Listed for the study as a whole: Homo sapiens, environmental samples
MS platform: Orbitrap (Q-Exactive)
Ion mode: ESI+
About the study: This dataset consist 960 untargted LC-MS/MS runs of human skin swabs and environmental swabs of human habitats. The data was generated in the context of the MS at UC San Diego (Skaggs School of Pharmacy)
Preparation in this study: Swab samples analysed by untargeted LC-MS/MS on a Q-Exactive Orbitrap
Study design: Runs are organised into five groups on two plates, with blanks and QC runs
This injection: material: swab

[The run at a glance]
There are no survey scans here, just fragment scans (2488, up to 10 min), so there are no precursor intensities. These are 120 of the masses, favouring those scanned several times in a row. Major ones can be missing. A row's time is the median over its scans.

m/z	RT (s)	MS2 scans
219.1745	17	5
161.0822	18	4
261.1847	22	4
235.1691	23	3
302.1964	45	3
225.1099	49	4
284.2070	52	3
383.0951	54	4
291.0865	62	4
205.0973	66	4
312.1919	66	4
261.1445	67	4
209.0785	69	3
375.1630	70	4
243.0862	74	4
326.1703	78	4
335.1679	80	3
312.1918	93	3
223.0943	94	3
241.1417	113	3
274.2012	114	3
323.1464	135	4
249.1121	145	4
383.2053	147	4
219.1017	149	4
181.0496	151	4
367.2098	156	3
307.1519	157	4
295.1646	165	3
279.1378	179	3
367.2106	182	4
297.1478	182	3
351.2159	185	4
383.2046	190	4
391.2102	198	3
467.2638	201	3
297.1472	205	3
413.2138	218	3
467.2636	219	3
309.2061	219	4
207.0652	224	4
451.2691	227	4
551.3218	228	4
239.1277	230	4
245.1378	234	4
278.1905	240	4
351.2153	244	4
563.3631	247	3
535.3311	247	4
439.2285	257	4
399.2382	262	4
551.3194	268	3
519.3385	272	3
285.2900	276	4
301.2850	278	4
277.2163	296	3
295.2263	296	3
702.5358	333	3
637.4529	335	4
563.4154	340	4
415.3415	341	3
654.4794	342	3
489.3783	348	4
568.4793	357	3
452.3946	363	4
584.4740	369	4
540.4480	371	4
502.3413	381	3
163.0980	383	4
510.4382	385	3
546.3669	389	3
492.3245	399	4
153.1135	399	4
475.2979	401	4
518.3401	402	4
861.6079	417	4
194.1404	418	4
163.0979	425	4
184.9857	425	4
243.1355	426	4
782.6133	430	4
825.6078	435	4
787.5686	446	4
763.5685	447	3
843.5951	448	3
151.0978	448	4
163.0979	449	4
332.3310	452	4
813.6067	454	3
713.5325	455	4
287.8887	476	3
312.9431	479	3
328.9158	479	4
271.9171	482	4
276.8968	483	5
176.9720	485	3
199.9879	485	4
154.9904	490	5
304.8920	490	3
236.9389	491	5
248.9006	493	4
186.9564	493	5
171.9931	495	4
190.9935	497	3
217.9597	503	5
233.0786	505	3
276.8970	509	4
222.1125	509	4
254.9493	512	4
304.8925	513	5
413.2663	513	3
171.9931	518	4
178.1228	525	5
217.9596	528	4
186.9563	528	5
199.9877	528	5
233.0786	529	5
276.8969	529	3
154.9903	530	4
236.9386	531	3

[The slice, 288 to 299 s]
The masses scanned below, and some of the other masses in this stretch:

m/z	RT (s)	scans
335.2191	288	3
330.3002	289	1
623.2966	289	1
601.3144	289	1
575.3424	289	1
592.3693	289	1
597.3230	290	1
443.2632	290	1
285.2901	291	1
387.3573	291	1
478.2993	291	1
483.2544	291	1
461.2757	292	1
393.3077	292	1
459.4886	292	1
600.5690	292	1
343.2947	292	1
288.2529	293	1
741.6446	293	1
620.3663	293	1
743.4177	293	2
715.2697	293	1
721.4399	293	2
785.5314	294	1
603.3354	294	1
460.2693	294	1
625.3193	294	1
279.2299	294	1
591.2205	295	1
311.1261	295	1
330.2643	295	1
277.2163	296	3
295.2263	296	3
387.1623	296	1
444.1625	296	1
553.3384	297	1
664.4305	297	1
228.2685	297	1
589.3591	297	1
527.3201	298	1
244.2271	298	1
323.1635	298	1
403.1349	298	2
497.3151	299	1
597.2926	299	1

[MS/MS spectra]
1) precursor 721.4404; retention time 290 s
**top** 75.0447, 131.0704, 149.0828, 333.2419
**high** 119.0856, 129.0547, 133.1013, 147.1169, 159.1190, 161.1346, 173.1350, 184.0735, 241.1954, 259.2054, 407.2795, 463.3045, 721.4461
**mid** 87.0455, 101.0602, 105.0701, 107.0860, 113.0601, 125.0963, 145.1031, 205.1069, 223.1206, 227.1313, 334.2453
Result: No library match. Formula: undetermined. Low-mass fragments fit 147.1169 C11H15+, 133.1013 C10H13+, 131.0704 C6H11O3+, 129.0547 C6H9O3+, 125.0963 C8H13O+, 119.0856 C9H11+, 113.0601 C6H9O2+, 107.0860 C8H11+, 105.0701 C8H9+, 101.0602 C5H9O2+, 75.0447 C3H7O2+.

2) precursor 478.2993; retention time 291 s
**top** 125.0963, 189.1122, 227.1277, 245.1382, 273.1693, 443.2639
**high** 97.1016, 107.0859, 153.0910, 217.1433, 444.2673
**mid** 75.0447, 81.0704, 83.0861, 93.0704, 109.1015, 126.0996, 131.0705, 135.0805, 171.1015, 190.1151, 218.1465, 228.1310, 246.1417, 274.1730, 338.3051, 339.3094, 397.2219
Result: Likely formula C23H40O9 ([M+NH4]+, ion C23H44NO9+). Confidence 0.97. Likely class: Glycerolipids.
Possible structures for C23H40O9 [M+NH4]+ (probability):
- CCOC(=O)CCCCCCCC(=O)OCC(O)COC(=O)CCCCCCCC(=O)O (in silico): 8%
- CCOC(=O)CCCCCCCC(=O)OCC(CO)OC(=O)CCCCCCCC(=O)O (in silico): 6%
- CCOC(=O)CCCCCCCC(=O)OC(CO)COC(=O)CCCCCCCC(=O)O (in silico): 3%
- something else: 83%
Peak assignments:
- 443.2639 = C23H39O8+ (loss of H2O + NH3)
- 397.2219 = C21H33O7+
- 338.3051 = C21H40NO2+
- 273.1693 = C14H25O5+
- 245.1382 = C12H21O5+
- 227.1277 = C12H19O4+
- 217.1433 = C11H21O4+
- 189.1122 = C9H17O4+
- 171.1015 = C9H15O3+
- 153.0910 = C9H13O2+
- 135.0805 = C9H11O+
- 131.0705 = C6H11O3+
- 125.0963 = C8H13O+
- 109.1015 = C8H13+
- 107.0859 = C8H11+
- 97.1016 = C7H13+
- 93.0704 = C7H9+
- 83.0861 = C6H11+
- 81.0704 = C6H9+
- 75.0447 = C3H7O2+

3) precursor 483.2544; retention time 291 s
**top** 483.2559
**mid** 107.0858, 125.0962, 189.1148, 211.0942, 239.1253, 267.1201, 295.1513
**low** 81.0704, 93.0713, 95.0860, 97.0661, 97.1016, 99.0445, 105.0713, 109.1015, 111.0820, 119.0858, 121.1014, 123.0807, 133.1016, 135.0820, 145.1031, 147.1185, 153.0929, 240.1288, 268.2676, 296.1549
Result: Comes out with scan 2, and together they fit one molecule, C23H40O9, as [M+NH4]+ there and [M+Na]+ here. The ion is then C23H40NaO9+.
Peak assignments:
- 483.2559 = C23H40NaO9+ (precursor)
- 295.1513 = C14H24NaO5+
- 267.1201 = C12H20NaO5+
- 239.1253 = C11H20NaO4+
- 211.0942 = C9H16NaO4+
- 133.1016 = C10H13+
- 125.0962 = C8H13O+
- 123.0807 = C8H11O+
- 121.1014 = C9H13+
- 119.0858 = C9H11+
- 109.1015 = C8H13+
- 107.0858 = C8H11+
- 99.0445 = C5H7O2+
- 97.1016 = C7H13+
- 95.0860 = C7H11+
- 81.0704 = C6H9+

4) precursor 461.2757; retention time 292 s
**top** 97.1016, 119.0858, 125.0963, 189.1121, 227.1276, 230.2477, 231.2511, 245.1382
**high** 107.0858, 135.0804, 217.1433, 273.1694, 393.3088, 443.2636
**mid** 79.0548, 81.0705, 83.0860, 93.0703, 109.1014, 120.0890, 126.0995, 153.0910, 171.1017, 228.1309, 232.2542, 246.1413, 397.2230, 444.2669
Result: Likely formula C23H40O9 ([M+H]+, ion C23H41O9+). Confidence 0.83.
Peak assignments:
- 443.2636 = C23H39O8+ (loss of H2O)
- 397.2230 = C21H33O7+
- 273.1694 = C14H25O5+
- 245.1382 = C12H21O5+
- 227.1276 = C12H19O4+
- 217.1433 = C11H21O4+
- 189.1121 = C9H17O4+
- 171.1017 = C9H15O3+
- 153.0910 = C9H13O2+
- 135.0804 = C9H11O+
- 125.0963 = C8H13O+
- 119.0858 = C9H11+
- 109.1014 = C8H13+
- 107.0858 = C8H11+
- 97.1016 = C7H13+
- 93.0703 = C7H9+
- 83.0860 = C6H11+
- 81.0705 = C6H9+
- 79.0548 = C6H7+

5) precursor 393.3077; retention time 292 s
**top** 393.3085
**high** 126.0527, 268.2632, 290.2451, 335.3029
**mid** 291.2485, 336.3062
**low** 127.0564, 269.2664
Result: Likely Myristamidopropyl betaine, CCCCCCCCCCCCCC(=O)NCCC[N+](C)(C)CC(=O)[O-] or a close isomer (C21H42N2O3, [M+Na]+). Confidence 0.73. Likely class: Carboxylic acids and derivatives.
Peak assignments:
- 393.3085 = C21H42N2NaO3+ (precursor)
- 335.3029 = C19H40N2NaO+ (loss of C2H2O2)
- 290.2451 = C17H33NNaO+
- 268.2632 = C17H34NO+
- 126.0527 = C4H9NNaO2+

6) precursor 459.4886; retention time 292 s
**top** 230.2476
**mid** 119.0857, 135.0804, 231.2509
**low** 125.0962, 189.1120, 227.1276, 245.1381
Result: Tentative composition C28H63N2O2+. This scan alone may not settle the call. Confidence 0.75.
Peak assignments:
- 230.2476 = C14H32NO+
- 125.0962 = C8H13O+

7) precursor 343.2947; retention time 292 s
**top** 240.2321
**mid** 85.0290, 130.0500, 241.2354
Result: The ion is C19H39N2O3+. Confidence 1.00. Likely class: Carboxylic acids and derivatives.
Peak assignments:
- 240.2321 = C15H30NO+
- 130.0500 = C5H8NO3+
- 85.0290 = C4H5O2+

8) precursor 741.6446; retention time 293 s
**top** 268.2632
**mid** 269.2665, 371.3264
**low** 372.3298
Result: Tentative composition C42H85N4O6+. Confidence 0.81.
Peak assignments:
- 371.3264 = C21H43N2O3+
- 268.2632 = C17H34NO+

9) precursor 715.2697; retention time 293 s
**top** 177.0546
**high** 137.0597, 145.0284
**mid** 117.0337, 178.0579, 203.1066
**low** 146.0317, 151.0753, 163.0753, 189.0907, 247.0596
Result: Tentative composition C40H43O12+. Confidence 0.88. Likely class: Dibenzylbutane lignans.
Peak assignments:
- 203.1066 = C13H15O2+
- 189.0907 = C12H13O2+
- 177.0546 = C10H9O3+
- 151.0753 = C9H11O2+
- 145.0284 = C9H5O2+
- 137.0597 = C8H9O2+
- 117.0337 = C8H5O+

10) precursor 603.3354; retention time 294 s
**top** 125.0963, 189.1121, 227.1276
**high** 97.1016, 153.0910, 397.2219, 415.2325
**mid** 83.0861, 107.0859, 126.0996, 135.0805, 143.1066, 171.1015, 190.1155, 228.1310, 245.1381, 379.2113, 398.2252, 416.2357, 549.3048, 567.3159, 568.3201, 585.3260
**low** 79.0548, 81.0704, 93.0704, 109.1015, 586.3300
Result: Tentative composition C30H51O12+.
Peak assignments:
- 585.3260 = C30H49O11+ (loss of H2O)
- 567.3159 = C30H47O10+ (loss of 2 H2O)
- 549.3048 = C30H45O9+ (loss of 3 H2O)
- 415.2325 = C21H35O8+
- 397.2219 = C21H33O7+
- 379.2113 = C21H31O6+
- 245.1381 = C12H21O5+
- 227.1276 = C12H19O4+
- 189.1121 = C9H17O4+
- 171.1015 = C9H15O3+
- 153.0910 = C9H13O2+
- 143.1066 = C8H15O2+
- 135.0805 = C9H11O+
- 125.0963 = C8H13O+
- 107.0859 = C8H11+
- 97.1016 = C7H13+
- 93.0704 = C7H9+
- 83.0861 = C6H11+
- 81.0704 = C6H9+
- 79.0548 = C6H7+

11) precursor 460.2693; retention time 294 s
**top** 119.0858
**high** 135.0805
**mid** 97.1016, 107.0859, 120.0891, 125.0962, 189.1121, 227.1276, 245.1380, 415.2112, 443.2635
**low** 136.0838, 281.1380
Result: Tentative composition C26H38NO6+. This scan alone may not settle the call. Confidence 0.86.
Peak assignments:
- 415.2112 = C24H31O6+ (loss of C2H7N)
- 245.1380 = C12H21O5+
- 227.1276 = C12H19O4+
- 189.1121 = C9H17O4+
- 135.0805 = C9H11O+
- 125.0962 = C8H13O+
- 119.0858 = C9H11+
- 107.0859 = C8H11+
- 97.1016 = C7H13+

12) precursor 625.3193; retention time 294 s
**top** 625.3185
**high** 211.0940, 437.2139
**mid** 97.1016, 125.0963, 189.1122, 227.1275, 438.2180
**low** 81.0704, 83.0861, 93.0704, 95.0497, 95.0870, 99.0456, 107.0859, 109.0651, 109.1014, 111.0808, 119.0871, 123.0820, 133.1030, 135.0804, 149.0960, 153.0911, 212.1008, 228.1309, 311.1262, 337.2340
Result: Tentative composition C30H50NaO12+.
Peak assignments:
- 625.3185 = C30H50NaO12+ (precursor)
- 437.2139 = C21H34NaO8+
- 337.2340 = C18H34NaO4+
- 227.1275 = C12H19O4+
- 211.0940 = C9H16NaO4+
- 189.1122 = C9H17O4+
- 153.0911 = C9H13O2+
- 149.0960 = C10H13O+
- 135.0804 = C9H11O+
- 125.0963 = C8H13O+
- 111.0808 = C7H11O+
- 109.1014 = C8H13+
- 109.0651 = C7H9O+
- 107.0859 = C8H11+
- 97.1016 = C7H13+
- 95.0497 = C6H7O+
- 93.0704 = C7H9+
- 83.0861 = C6H11+
- 81.0704 = C6H9+

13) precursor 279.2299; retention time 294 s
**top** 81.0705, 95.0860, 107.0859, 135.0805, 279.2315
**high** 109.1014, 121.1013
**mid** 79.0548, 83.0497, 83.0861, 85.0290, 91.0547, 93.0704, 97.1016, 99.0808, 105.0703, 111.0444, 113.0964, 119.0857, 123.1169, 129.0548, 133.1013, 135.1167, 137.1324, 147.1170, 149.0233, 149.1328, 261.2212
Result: The ion is C18H31O2+. Confidence 1.00.
Peak assignments:
- 279.2315 = C18H31O2+ (precursor)
- 261.2212 = C18H29O+ (loss of H2O)
- 149.1328 = C11H17+
- 147.1170 = C11H15+
- 137.1324 = C10H17+
- 135.1167 = C10H15+
- 135.0805 = C9H11O+
- 133.1013 = C10H13+
- 123.1169 = C9H15+
- 121.1013 = C9H13+
- 119.0857 = C9H11+
- 113.0964 = C7H13O+
- 111.0444 = C6H7O2+
- 109.1014 = C8H13+
- 107.0859 = C8H11+
- 105.0703 = C8H9+
- 99.0808 = C6H11O+
- 97.1016 = C7H13+
- 95.0860 = C7H11+
- 93.0704 = C7H9+
- 91.0547 = C7H7+
- 85.0290 = C4H5O2+
- 83.0861 = C6H11+
- 83.0497 = C5H7O+
- 81.0705 = C6H9+
- 79.0548 = C6H7+

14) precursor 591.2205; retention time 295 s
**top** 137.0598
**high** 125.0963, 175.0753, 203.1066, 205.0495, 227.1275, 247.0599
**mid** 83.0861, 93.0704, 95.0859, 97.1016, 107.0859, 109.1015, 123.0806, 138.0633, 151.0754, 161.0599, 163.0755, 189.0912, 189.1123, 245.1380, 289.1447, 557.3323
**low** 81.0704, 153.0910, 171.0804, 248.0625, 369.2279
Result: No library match. Tentative formulas, best first: C31H36NaO10+, score 0.14; C33H35O10+, score 0.13. Low-mass fragments fit 125.0963 C8H13O+, 123.0806 C8H11O+, 109.1015 C8H13+, 107.0859 C8H11+, 97.1016 C7H13+, 95.0859 C7H11+, 93.0704 C7H9+, 83.0861 C6H11+.

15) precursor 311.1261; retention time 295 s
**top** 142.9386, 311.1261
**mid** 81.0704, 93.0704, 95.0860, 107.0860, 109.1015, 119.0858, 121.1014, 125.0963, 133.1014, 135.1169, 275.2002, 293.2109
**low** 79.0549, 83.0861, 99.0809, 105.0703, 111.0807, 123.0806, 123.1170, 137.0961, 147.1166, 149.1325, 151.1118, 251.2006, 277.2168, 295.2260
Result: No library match. Formula: undetermined. Low-mass fragments fit 135.1169 C10H15+, 133.1014 C10H13+, 125.0963 C8H13O+, 121.1014 C9H13+, 119.0858 C9H11+, 109.1015 C8H13+, 107.0860 C8H11+, 99.0809 C6H11O+, 95.0860 C7H11+, 93.0704 C7H9+, 81.0704 C6H9+.

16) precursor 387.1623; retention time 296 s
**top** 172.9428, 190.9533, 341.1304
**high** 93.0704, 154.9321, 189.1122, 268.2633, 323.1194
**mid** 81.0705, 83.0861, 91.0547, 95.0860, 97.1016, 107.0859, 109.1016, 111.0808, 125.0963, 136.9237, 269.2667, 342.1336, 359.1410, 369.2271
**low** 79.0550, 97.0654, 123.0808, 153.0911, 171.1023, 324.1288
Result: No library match. Formula: undetermined. Low-mass fragments fit 125.0963 C8H13O+, 111.0808 C7H11O+, 109.1016 C8H13+, 107.0859 C8H11+, 97.1016 C7H13+, 95.0860 C7H11+, 93.0704 C7H9+, 91.0547 C7H7+, 83.0861 C6H11+, 81.0705 C6H9+.

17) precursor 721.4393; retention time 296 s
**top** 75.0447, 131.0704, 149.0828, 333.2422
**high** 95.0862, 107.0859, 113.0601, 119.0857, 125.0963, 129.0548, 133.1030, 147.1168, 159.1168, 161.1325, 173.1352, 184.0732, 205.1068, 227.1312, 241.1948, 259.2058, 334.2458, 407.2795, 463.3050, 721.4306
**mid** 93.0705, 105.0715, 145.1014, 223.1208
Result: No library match. Formula: undetermined. Low-mass fragments fit 161.1325 C12H17+, 159.1168 C12H15+, 147.1168 C11H15+, 145.1014 C11H13+, 131.0704 C6H11O3+, 129.0548 C6H9O3+, 125.0963 C8H13O+, 119.0857 C9H11+, 113.0601 C6H9O2+, 107.0859 C8H11+, 95.0862 C7H11+, 93.0705 C7H9+, 75.0447 C3H7O2+.

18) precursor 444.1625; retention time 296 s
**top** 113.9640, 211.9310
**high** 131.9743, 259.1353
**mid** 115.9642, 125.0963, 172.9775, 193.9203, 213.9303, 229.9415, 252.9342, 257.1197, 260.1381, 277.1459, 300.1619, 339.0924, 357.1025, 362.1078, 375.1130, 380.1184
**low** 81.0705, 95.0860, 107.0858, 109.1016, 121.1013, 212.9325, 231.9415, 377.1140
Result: Likely iron adduct ion: FeC18H34N3O4S+. Confidence 0.55.

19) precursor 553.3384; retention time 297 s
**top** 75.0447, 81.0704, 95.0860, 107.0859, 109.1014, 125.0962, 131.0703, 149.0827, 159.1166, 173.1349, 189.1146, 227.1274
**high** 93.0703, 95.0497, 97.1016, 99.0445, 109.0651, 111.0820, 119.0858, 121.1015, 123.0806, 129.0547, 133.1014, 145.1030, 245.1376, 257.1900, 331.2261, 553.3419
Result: Tentative composition C30H49O9+. Confidence 0.59.
Peak assignments:
- 553.3419 = C30H49O9+ (precursor)
- 331.2261 = C21H31O3+
- 257.1900 = C18H25O+
- 245.1376 = C12H21O5+
- 227.1274 = C12H19O4+
- 159.1166 = C12H15+
- 133.1014 = C10H13+
- 131.0703 = C6H11O3+
- 129.0547 = C6H9O3+
- 125.0962 = C8H13O+
- 123.0806 = C8H11O+
- 121.1015 = C9H13+
- 119.0858 = C9H11+
- 109.1014 = C8H13+
- 109.0651 = C7H9O+
- 107.0859 = C8H11+
- 99.0445 = C5H7O2+
- 97.1016 = C7H13+
- 95.0860 = C7H11+
- 95.0497 = C6H7O+
- 93.0703 = C7H9+
- 81.0704 = C6H9+
- 75.0447 = C3H7O2+

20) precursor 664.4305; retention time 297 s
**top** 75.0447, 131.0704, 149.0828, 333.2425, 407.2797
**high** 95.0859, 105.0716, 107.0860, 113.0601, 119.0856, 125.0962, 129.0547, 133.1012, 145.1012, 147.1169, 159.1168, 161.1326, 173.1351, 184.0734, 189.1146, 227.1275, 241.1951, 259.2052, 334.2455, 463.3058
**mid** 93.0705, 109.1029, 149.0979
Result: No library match. Formula: undetermined. Low-mass fragments fit 161.1326 C12H17+, 159.1168 C12H15+, 147.1169 C11H15+, 145.1012 C11H13+, 133.1012 C10H13+, 131.0704 C6H11O3+, 129.0547 C6H9O3+, 125.0962 C8H13O+, 119.0856 C9H11+, 113.0601 C6H9O2+, 107.0860 C8H11+, 95.0859 C7H11+, 93.0705 C7H9+, 75.0447 C3H7O2+.

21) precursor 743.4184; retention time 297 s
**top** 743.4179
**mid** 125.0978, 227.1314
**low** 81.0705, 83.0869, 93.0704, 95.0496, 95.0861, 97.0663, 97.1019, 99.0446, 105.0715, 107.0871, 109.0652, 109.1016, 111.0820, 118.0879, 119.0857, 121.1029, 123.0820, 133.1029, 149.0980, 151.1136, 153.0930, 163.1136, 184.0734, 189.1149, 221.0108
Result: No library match. Formula: undetermined. Low-mass fragments fit 119.0857 C9H11+, 109.1016 C8H13+, 109.0652 C7H9O+, 99.0446 C5H7O2+, 97.1019 C7H13+, 95.0861 C7H11+, 95.0496 C6H7O+, 93.0704 C7H9+, 81.0705 C6H9+.

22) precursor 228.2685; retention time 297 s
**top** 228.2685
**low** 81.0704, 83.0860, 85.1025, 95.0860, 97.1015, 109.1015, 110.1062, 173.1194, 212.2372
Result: The ion is C15H34N+.

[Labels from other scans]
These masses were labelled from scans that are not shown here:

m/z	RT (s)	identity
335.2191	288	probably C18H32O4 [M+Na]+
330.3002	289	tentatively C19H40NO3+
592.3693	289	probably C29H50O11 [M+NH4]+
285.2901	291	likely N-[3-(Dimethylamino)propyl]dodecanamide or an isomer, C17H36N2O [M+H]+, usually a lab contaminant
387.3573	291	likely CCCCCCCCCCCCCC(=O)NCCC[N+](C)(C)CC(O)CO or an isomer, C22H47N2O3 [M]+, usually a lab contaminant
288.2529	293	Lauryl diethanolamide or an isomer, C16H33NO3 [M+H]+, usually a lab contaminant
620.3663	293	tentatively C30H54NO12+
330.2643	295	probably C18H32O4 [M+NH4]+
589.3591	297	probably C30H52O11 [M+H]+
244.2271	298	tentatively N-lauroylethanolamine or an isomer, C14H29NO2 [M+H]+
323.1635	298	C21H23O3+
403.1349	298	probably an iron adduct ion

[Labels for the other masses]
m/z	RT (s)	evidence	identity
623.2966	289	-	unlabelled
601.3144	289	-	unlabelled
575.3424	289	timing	probably [M+H]+ of the molecule that gives 592.3693 (C29H50O11)
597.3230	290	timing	probably [M+Na]+ of the molecule that gives 592.3693 (C29H50O11)
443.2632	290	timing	probably [M+H-H2O]+ of the molecule that gives 478.2993 (C23H40O9)
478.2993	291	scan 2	probably C23H40O9 [M+NH4]+
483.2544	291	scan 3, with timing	probably [M+Na]+ of the molecule that gives 478.2993 (C23H40O9)
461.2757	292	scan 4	probably C23H40O9 [M+H]+
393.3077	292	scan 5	likely Myristamidopropyl betaine or an isomer, C21H42N2O3 [M+Na]+, usually a lab contaminant
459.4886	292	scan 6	tentatively C28H63N2O2+
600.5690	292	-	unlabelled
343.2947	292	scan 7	C19H39N2O3+
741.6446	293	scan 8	tentatively C42H85N4O6+
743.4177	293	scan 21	unlabelled
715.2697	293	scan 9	tentatively C40H43O12+
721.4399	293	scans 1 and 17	unlabelled
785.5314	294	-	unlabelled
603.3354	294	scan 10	tentatively C30H51O12+
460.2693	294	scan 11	tentatively C26H38NO6+
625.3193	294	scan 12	tentatively C30H50NaO12+
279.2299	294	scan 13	C18H31O2+
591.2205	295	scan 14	unlabelled
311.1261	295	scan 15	unlabelled
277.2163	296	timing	probably [M+H-2H2O]+ of the molecule that gives 330.2643 (C18H32O4)
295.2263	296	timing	probably [M+H-H2O]+ of the molecule that gives 330.2643 (C18H32O4)
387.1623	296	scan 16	unlabelled
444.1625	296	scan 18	probably an iron adduct ion
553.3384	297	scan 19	tentatively C30H49O9+
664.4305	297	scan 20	unlabelled
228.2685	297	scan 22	probably C15H34N+
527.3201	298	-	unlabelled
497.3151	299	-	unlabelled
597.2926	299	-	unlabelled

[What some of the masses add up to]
- At 289 s, 3 masses probably come from one molecule, C29H50O11: 592.3693 [M+NH4]+, 575.3424 [M+H]+ and 597.3230 [M+Na]+.
- At 291 s, 3 masses probably come from one molecule, C23H40O9: 478.2993 [M+NH4]+, 483.2544 [M+Na]+ and 443.2632 [M+H-H2O]+.
- At 295 s, 3 masses probably come from one molecule, C18H32O4: 330.2643 [M+NH4]+, 295.2263 [M+H-H2O]+ and 277.2163 [M+H-2H2O]+.